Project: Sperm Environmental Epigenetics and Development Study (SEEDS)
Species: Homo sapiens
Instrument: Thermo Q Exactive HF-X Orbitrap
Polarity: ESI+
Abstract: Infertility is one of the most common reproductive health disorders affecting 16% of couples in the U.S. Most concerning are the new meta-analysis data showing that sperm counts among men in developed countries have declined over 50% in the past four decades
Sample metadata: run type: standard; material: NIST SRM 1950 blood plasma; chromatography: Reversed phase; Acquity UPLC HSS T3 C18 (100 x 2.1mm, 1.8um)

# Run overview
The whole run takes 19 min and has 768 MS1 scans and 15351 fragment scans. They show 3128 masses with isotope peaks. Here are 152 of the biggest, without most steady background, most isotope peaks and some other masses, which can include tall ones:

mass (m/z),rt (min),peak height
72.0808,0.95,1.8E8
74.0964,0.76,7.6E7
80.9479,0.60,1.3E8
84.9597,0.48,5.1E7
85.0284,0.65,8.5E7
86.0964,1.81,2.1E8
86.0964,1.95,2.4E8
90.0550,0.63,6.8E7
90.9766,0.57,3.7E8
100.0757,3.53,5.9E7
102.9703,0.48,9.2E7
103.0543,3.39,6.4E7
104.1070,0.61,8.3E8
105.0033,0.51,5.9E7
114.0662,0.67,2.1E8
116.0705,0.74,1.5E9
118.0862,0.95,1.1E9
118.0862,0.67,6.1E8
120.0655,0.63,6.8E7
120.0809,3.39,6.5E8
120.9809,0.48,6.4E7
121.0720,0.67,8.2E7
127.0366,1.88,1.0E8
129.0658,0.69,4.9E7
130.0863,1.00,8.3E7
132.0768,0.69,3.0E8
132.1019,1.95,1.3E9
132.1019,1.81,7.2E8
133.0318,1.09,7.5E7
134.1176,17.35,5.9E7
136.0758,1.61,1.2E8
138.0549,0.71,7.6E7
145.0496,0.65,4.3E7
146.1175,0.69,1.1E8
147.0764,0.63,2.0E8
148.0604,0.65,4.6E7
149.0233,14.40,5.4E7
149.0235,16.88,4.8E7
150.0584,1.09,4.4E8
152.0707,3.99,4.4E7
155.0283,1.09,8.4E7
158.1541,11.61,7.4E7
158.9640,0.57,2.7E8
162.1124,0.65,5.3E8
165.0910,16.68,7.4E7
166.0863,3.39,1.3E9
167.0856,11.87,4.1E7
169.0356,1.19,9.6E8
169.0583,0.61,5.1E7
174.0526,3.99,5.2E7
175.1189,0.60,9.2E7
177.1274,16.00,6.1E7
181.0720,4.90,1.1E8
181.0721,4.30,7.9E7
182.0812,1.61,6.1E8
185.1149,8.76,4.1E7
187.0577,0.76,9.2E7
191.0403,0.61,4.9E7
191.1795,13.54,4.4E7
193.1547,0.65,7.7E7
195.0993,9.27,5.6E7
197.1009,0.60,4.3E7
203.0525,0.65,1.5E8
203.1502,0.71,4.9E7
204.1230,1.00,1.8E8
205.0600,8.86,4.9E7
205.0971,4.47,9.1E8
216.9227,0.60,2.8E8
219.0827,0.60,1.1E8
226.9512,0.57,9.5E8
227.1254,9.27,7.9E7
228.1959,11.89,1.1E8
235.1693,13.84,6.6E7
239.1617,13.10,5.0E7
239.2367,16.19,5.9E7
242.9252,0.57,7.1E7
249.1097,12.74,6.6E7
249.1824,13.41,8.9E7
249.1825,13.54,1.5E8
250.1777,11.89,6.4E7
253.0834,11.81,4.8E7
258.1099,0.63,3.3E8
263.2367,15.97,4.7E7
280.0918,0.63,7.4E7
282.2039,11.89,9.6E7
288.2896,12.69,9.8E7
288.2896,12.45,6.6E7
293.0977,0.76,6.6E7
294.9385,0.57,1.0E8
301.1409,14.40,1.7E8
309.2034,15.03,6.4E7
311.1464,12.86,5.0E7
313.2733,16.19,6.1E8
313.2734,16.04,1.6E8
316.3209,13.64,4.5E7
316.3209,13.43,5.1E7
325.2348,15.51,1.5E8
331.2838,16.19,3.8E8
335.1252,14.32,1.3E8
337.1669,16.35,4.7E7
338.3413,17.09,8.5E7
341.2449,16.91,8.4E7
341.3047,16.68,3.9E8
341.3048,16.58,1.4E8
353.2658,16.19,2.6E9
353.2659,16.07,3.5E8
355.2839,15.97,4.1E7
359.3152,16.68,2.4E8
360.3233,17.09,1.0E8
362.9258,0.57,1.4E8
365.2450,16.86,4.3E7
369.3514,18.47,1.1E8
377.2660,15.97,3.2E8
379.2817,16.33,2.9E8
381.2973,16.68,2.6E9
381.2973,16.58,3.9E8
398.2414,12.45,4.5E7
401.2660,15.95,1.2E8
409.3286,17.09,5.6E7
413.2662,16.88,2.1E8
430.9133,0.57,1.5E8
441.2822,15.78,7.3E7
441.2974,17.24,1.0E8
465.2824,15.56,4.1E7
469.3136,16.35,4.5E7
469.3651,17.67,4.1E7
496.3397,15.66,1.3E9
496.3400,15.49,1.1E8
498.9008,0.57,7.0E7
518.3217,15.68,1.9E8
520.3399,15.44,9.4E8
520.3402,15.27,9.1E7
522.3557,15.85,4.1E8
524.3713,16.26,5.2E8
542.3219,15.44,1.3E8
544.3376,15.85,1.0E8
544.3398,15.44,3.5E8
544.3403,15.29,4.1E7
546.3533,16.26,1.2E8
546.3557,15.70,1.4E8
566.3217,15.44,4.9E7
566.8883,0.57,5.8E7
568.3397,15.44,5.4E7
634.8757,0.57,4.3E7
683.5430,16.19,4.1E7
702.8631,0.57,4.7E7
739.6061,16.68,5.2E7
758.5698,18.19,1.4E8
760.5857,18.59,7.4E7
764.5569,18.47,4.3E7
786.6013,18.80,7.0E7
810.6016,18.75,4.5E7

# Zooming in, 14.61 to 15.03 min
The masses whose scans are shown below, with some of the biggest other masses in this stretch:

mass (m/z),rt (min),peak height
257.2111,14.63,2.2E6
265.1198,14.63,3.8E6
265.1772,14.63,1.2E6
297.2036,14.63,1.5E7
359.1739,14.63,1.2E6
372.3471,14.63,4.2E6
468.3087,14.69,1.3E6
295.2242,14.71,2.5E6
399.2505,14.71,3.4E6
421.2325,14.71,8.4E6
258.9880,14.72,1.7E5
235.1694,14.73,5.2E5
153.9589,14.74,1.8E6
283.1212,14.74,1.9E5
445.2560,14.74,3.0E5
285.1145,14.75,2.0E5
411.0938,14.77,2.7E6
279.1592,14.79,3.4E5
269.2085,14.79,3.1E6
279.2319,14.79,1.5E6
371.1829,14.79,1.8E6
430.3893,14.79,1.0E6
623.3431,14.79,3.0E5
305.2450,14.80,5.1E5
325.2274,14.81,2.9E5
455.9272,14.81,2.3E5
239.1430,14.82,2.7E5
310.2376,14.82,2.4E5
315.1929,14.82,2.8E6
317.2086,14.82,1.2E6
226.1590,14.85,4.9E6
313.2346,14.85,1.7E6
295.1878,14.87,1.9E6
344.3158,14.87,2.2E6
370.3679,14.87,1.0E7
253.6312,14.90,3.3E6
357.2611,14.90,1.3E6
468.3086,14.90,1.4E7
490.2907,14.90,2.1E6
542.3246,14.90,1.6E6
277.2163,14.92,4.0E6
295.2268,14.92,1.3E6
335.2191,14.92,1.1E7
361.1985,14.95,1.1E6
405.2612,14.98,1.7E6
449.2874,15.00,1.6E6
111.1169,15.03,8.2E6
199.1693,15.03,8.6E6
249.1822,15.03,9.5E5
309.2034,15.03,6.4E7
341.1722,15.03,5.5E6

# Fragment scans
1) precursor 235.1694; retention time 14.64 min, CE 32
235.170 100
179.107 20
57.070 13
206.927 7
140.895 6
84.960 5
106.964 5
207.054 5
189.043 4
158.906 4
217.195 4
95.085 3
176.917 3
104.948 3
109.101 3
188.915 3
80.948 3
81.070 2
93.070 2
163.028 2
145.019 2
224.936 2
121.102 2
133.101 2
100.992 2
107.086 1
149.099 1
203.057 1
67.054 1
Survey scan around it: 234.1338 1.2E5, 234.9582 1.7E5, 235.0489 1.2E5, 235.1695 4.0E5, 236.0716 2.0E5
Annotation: Composition C15H23O2+; not identified further. The spectrum may be mixed.

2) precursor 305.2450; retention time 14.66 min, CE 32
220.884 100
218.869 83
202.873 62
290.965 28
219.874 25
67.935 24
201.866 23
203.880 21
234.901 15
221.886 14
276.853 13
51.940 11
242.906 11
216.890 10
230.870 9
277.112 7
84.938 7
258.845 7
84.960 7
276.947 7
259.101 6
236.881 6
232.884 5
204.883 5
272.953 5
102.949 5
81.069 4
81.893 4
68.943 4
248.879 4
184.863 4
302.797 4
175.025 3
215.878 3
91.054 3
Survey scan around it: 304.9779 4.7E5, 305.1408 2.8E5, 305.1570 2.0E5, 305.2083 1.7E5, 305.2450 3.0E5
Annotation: Composition C18H34NaO2+; not identified further. This ion alone may not settle the call. Much of the strong signal is not assigned to this ion. The spectrum may be mixed.

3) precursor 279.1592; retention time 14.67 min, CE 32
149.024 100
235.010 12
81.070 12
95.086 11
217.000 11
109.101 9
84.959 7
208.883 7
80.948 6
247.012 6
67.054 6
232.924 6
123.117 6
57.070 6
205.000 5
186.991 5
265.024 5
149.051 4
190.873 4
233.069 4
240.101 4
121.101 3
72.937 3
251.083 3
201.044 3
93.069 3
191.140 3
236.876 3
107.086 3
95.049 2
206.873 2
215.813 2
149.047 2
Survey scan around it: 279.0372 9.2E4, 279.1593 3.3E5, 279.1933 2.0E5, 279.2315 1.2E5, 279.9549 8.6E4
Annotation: Composition C16H23O4+; not identified further. Likely class: Benzene and substituted derivatives.
Fragment ions: m/z 149.024 C8H5O3+ | m/z 123.117 C9H15+ | m/z 109.101 C8H13+ | m/z 95.086 C7H11+ | m/z 81.070 C6H9+ | m/z 67.054 C5H7+ | m/z 57.070 C4H9+
Ranked candidates for C16H22O4 [M+H]+: Dibutyl phthalate, CCCCOC(=O)c1ccccc1C(=O)OCCCC: 0.26 | O=C1CCC2(CC1)OOC1(O2)C2CC3CC(C2)CC1C3: 0.09 | Diisobutyl phthalate, CC(C)COC(=O)c1ccccc1C(=O)OCC(C)C: 0.09 | not listed: 0.56

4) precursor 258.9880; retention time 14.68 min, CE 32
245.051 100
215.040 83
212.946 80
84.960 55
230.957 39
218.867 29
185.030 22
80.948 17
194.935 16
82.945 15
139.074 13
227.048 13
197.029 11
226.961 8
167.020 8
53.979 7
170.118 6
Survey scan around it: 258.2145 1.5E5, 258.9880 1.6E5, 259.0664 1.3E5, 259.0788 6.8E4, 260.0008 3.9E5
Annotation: Reads as inorganic or metal-containing ion. The spectrum may be mixed.

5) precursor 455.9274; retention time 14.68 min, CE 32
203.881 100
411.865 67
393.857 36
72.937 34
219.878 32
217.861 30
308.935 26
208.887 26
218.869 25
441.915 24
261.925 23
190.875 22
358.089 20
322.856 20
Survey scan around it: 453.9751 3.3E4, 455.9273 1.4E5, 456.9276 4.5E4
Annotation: Reads as inorganic or metal-containing ion.

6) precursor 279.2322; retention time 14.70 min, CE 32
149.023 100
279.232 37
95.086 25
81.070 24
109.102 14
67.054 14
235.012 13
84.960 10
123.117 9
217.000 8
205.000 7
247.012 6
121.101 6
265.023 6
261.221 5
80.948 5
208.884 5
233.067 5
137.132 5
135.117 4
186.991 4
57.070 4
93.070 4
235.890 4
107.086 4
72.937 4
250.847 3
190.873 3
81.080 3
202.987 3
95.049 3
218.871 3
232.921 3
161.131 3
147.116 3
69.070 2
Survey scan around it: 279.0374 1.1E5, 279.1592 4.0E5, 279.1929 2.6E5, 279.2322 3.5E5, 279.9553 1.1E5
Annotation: Composition C18H31O2+; not identified further. A better scan would help confirm this. The spectrum may be mixed.

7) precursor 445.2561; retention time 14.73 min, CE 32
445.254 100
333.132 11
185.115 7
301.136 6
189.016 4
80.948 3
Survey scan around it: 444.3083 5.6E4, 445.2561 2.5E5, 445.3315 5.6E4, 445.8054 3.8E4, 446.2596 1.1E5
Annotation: C24H38NaO6+; most likely C24H38O6 as [M+Na]+. No structure assigned.
Fragment ions: m/z 445.254 C24H38NaO6+ (precursor) | m/z 333.132 C16H22NaO6+ | m/z 189.016 C8H6NaO4+ | m/z 185.115 C8H18NaO3+

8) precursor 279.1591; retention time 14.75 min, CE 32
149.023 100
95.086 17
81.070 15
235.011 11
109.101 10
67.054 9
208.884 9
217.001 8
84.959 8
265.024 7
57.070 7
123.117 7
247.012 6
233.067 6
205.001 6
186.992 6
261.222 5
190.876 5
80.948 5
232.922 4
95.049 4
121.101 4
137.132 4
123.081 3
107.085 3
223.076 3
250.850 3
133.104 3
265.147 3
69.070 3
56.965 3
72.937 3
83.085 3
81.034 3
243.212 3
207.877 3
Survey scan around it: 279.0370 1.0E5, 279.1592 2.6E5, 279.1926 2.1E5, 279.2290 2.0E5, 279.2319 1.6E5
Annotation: Composition C16H23O4+; not identified further.
Fragment ions: m/z 149.023 C8H5O3+ | m/z 123.117 C9H15+ | m/z 109.101 C8H13+ | m/z 95.086 C7H11+ | m/z 81.070 C6H9+ | m/z 67.054 C5H7+ | m/z 57.070 C4H9+
Ranked candidates for C16H22O4 [M+H]+: Dibutyl phthalate, CCCCOC(=O)c1ccccc1C(=O)OCCCC: 0.10 | Diisobutyl phthalate, CC(C)COC(=O)c1ccccc1C(=O)OCC(C)C: 0.05 | Octyl hydrogen phthalate, CCCCCCCCOC(=O)c1ccccc1C(=O)O: 0.03 | Butyl isobutyl phthalate, CCCCOC(=O)c1ccccc1C(=O)OCC(C)C: 0.03 | not listed: 0.79

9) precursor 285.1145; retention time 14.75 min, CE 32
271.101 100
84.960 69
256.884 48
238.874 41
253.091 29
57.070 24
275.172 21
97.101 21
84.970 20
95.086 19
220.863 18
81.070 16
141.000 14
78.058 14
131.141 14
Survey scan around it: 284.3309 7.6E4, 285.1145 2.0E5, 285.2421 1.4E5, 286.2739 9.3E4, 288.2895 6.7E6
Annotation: Small ions: 97.101 C7H13+, 95.086 C7H11+, 81.070 C6H9+, 57.070 C4H9+. No formula scored well. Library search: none. The spectrum may be mixed.

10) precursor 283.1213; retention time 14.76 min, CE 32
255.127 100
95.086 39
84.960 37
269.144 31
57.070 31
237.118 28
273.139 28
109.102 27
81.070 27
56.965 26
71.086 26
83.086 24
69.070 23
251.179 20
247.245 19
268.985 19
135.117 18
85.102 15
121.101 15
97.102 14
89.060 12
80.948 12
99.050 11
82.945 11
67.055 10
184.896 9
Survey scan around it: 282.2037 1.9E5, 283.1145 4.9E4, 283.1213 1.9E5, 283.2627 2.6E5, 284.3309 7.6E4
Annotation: Neutral losses: CO to 255.127. Small ions: 135.117 C10H15+, 121.101 C9H13+, 109.102 C8H13+, 97.102 C7H13+, 95.086 C7H11+, 89.060 C4H9O2+, 83.086 C6H11+, 81.070 C6H9+, 71.086 C5H11+, 69.070 C5H9+, 57.070 C4H9+. No formula scored well. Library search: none. The spectrum may be mixed.

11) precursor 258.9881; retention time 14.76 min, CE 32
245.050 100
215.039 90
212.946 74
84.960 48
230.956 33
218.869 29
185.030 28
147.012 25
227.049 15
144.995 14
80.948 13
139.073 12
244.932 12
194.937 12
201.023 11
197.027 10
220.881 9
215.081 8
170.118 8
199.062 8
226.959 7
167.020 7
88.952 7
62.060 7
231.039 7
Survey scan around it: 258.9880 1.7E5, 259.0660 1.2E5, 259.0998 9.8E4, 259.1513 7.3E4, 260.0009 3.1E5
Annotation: Reads as inorganic or metal-containing ion. The spectrum may be mixed.

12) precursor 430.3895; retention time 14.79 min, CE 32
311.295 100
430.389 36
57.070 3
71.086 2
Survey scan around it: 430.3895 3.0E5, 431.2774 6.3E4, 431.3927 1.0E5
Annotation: Composition C25H52NO4+; not identified further. Likely class: Fatty Acyls.
Fragment ions: m/z 430.389 C25H52NO4+ (precursor) | m/z 311.295 C20H39O2+

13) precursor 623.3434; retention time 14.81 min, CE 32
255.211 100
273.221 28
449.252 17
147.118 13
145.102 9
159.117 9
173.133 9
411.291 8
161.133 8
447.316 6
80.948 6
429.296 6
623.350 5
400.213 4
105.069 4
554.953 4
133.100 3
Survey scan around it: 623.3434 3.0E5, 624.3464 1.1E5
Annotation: C33H51O11+; most likely C33H50O11 as [M+H]+. No structure assigned. Likely class: Steroids and steroid derivatives.
Fragment ions: m/z 623.350 C33H51O11+ (precursor) | m/z 411.291 C27H39O3+ | m/z 273.221 C19H29O+ | m/z 255.211 C19H27+ | m/z 173.133 C13H17+ | m/z 161.133 C12H17+ | m/z 159.117 C12H15+ | m/z 147.118 C11H15+
Ranked candidates for C33H50O11 [M+H]+: CC1C2C(CC3C4CCC5CC(OC6OC(C(=O)O)C(O)C(O)C6O)CCC5(C)C4CCC32C)OC12CCC(C(=O)O)CO2 (in silico): 0.14 | not listed: 0.86

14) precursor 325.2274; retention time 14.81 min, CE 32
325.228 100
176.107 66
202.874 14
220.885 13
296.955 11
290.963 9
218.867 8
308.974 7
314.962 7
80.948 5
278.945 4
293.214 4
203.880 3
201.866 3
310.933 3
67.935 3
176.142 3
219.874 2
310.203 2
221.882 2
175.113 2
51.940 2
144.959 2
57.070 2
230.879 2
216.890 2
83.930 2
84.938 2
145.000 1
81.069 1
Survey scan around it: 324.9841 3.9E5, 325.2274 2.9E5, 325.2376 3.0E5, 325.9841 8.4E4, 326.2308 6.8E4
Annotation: Ranked ion formulas (unconfirmed): C21H29N2O+ 0.15. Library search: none. The spectrum may be mixed.

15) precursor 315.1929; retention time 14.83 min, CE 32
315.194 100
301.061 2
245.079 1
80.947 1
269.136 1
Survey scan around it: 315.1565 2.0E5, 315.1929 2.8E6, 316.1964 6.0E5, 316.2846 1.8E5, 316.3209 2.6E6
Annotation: Best ion formula, uncertain: C18H28NaO3+. This ion alone may not settle the call.

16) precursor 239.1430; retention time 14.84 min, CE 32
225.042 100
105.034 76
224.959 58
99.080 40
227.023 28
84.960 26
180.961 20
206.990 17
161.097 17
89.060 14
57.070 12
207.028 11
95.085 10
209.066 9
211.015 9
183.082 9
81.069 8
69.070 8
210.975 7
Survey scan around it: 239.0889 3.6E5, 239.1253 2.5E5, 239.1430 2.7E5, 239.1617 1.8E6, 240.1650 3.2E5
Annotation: Best ion formula, uncertain: C17H19O+. The call may need more than this one scan. The spectrum may be mixed.

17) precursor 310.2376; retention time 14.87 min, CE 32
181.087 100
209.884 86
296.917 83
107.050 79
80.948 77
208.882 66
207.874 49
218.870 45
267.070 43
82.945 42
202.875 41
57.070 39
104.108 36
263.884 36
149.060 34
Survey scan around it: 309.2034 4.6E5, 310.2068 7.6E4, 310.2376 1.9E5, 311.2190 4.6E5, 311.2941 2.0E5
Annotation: Best ion formula, uncertain: C18H32NO3+.

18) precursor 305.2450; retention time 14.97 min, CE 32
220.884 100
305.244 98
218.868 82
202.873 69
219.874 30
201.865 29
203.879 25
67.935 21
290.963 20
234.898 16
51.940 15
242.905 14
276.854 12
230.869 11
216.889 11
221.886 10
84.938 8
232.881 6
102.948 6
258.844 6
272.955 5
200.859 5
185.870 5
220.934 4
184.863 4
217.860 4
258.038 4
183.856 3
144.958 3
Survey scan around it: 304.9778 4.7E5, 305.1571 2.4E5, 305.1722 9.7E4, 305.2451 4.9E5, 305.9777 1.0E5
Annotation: Composition C18H34NaO2+; not identified further. This ion alone may not settle the call. Much of the strong signal is not assigned to this ion. The spectrum may be mixed.

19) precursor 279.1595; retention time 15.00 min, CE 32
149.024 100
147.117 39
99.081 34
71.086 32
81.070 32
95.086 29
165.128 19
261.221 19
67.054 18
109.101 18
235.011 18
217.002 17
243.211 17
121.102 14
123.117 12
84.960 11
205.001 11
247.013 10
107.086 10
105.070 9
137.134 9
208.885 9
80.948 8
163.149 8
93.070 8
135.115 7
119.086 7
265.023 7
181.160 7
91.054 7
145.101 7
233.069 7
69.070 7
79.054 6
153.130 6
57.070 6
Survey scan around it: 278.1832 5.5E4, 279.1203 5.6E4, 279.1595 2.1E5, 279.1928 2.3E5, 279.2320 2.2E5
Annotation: C16H23O4+; most likely C16H22O4 as [M+H]+. No structure assigned.
Fragment ions: m/z 181.160 C12H21O+ (C4H2O3 lost) | m/z 165.128 C11H17O+ | m/z 163.149 C12H19+ | m/z 149.024 C8H5O3+ | m/z 147.117 C11H15+ | m/z 145.101 C11H13+ | m/z 123.117 C9H15+ | m/z 121.102 C9H13+ | m/z 119.086 C9H11+ | m/z 109.101 C8H13+ | m/z 107.086 C8H11+ | m/z 105.070 C8H9+ | m/z 99.081 C6H11O+ | m/z 95.086 C7H11+ | m/z 93.070 C7H9+ | m/z 91.054 C7H7+ | m/z 81.070 C6H9+ | m/z 79.054 C6H7+ | m/z 71.086 C5H11+ | m/z 69.070 C5H9+ | m/z 67.054 C5H7+ | m/z 57.070 C4H9+
Ranked candidates for C16H22O4 [M+H]+: Dibutyl phthalate, CCCCOC(=O)c1ccccc1C(=O)OCCCC: 0.17 | Diisobutyl phthalate, CC(C)COC(=O)c1ccccc1C(=O)OCC(C)C: 0.03 | not listed: 0.80

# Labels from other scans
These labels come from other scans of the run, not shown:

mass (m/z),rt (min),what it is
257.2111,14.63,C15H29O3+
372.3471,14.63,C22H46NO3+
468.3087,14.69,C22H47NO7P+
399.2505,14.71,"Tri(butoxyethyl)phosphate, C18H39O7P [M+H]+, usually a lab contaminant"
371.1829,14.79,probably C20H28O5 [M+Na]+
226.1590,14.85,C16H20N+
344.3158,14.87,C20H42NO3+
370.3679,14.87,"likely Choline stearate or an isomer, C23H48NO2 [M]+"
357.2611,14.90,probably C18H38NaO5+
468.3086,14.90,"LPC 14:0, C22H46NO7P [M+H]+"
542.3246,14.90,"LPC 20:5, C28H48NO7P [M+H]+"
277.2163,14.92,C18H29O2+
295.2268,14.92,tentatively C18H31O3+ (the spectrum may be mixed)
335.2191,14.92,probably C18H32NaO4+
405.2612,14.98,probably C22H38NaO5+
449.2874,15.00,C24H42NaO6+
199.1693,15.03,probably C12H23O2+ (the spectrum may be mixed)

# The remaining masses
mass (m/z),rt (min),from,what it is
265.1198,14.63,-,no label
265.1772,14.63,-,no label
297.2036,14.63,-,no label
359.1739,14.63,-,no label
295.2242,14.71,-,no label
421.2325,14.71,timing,"probably [M+Na]+ of the molecule that gives 399.2505 (Tri(butoxyethyl)phosphate), usually a lab contaminant"
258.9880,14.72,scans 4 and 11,probably an inorganic or metal-containing ion
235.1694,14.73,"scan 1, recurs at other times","probably C15H23O2+ (the spectrum may be mixed) (perhaps background, or a peak's tail)"
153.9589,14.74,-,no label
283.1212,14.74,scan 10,no label
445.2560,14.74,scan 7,probably C24H38O6 [M+Na]+
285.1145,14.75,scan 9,no label
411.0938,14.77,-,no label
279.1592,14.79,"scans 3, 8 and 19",probably C16H22O4 [M+H]+
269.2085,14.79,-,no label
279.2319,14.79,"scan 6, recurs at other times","probably C18H31O2+ (the spectrum may be mixed) (perhaps background, or a peak's tail)"
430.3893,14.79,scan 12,C25H52NO4+
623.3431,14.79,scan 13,probably C33H50O11 [M+H]+
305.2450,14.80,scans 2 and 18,probably C18H34NaO2+ (the spectrum may be mixed)
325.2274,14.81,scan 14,no label
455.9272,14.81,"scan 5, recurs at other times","probably an inorganic or metal-containing ion (perhaps background, or a peak's tail)"
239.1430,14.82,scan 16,tentatively C17H19O+ (the spectrum may be mixed)
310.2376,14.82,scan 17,tentatively C18H32NO3+
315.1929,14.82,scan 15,tentatively C18H28NaO3+
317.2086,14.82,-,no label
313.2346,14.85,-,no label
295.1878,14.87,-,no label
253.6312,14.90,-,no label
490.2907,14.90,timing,probably [M+Na]+ of the molecule that gives 468.3086 (LPC 14:0)
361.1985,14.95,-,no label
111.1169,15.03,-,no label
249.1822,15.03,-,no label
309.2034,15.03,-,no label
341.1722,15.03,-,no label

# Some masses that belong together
- At 14.71 min, 2 masses probably come from one molecule, Tri(butoxyethyl)phosphate (C18H39O7P), usually a lab contaminant: 399.2505 [M+H]+ and 421.2325 [M+Na]+.
- At 14.90 min, 2 masses probably come from one molecule, LPC 14:0 (C22H46NO7P): 468.3086 [M+H]+ and 490.2907 [M+Na]+.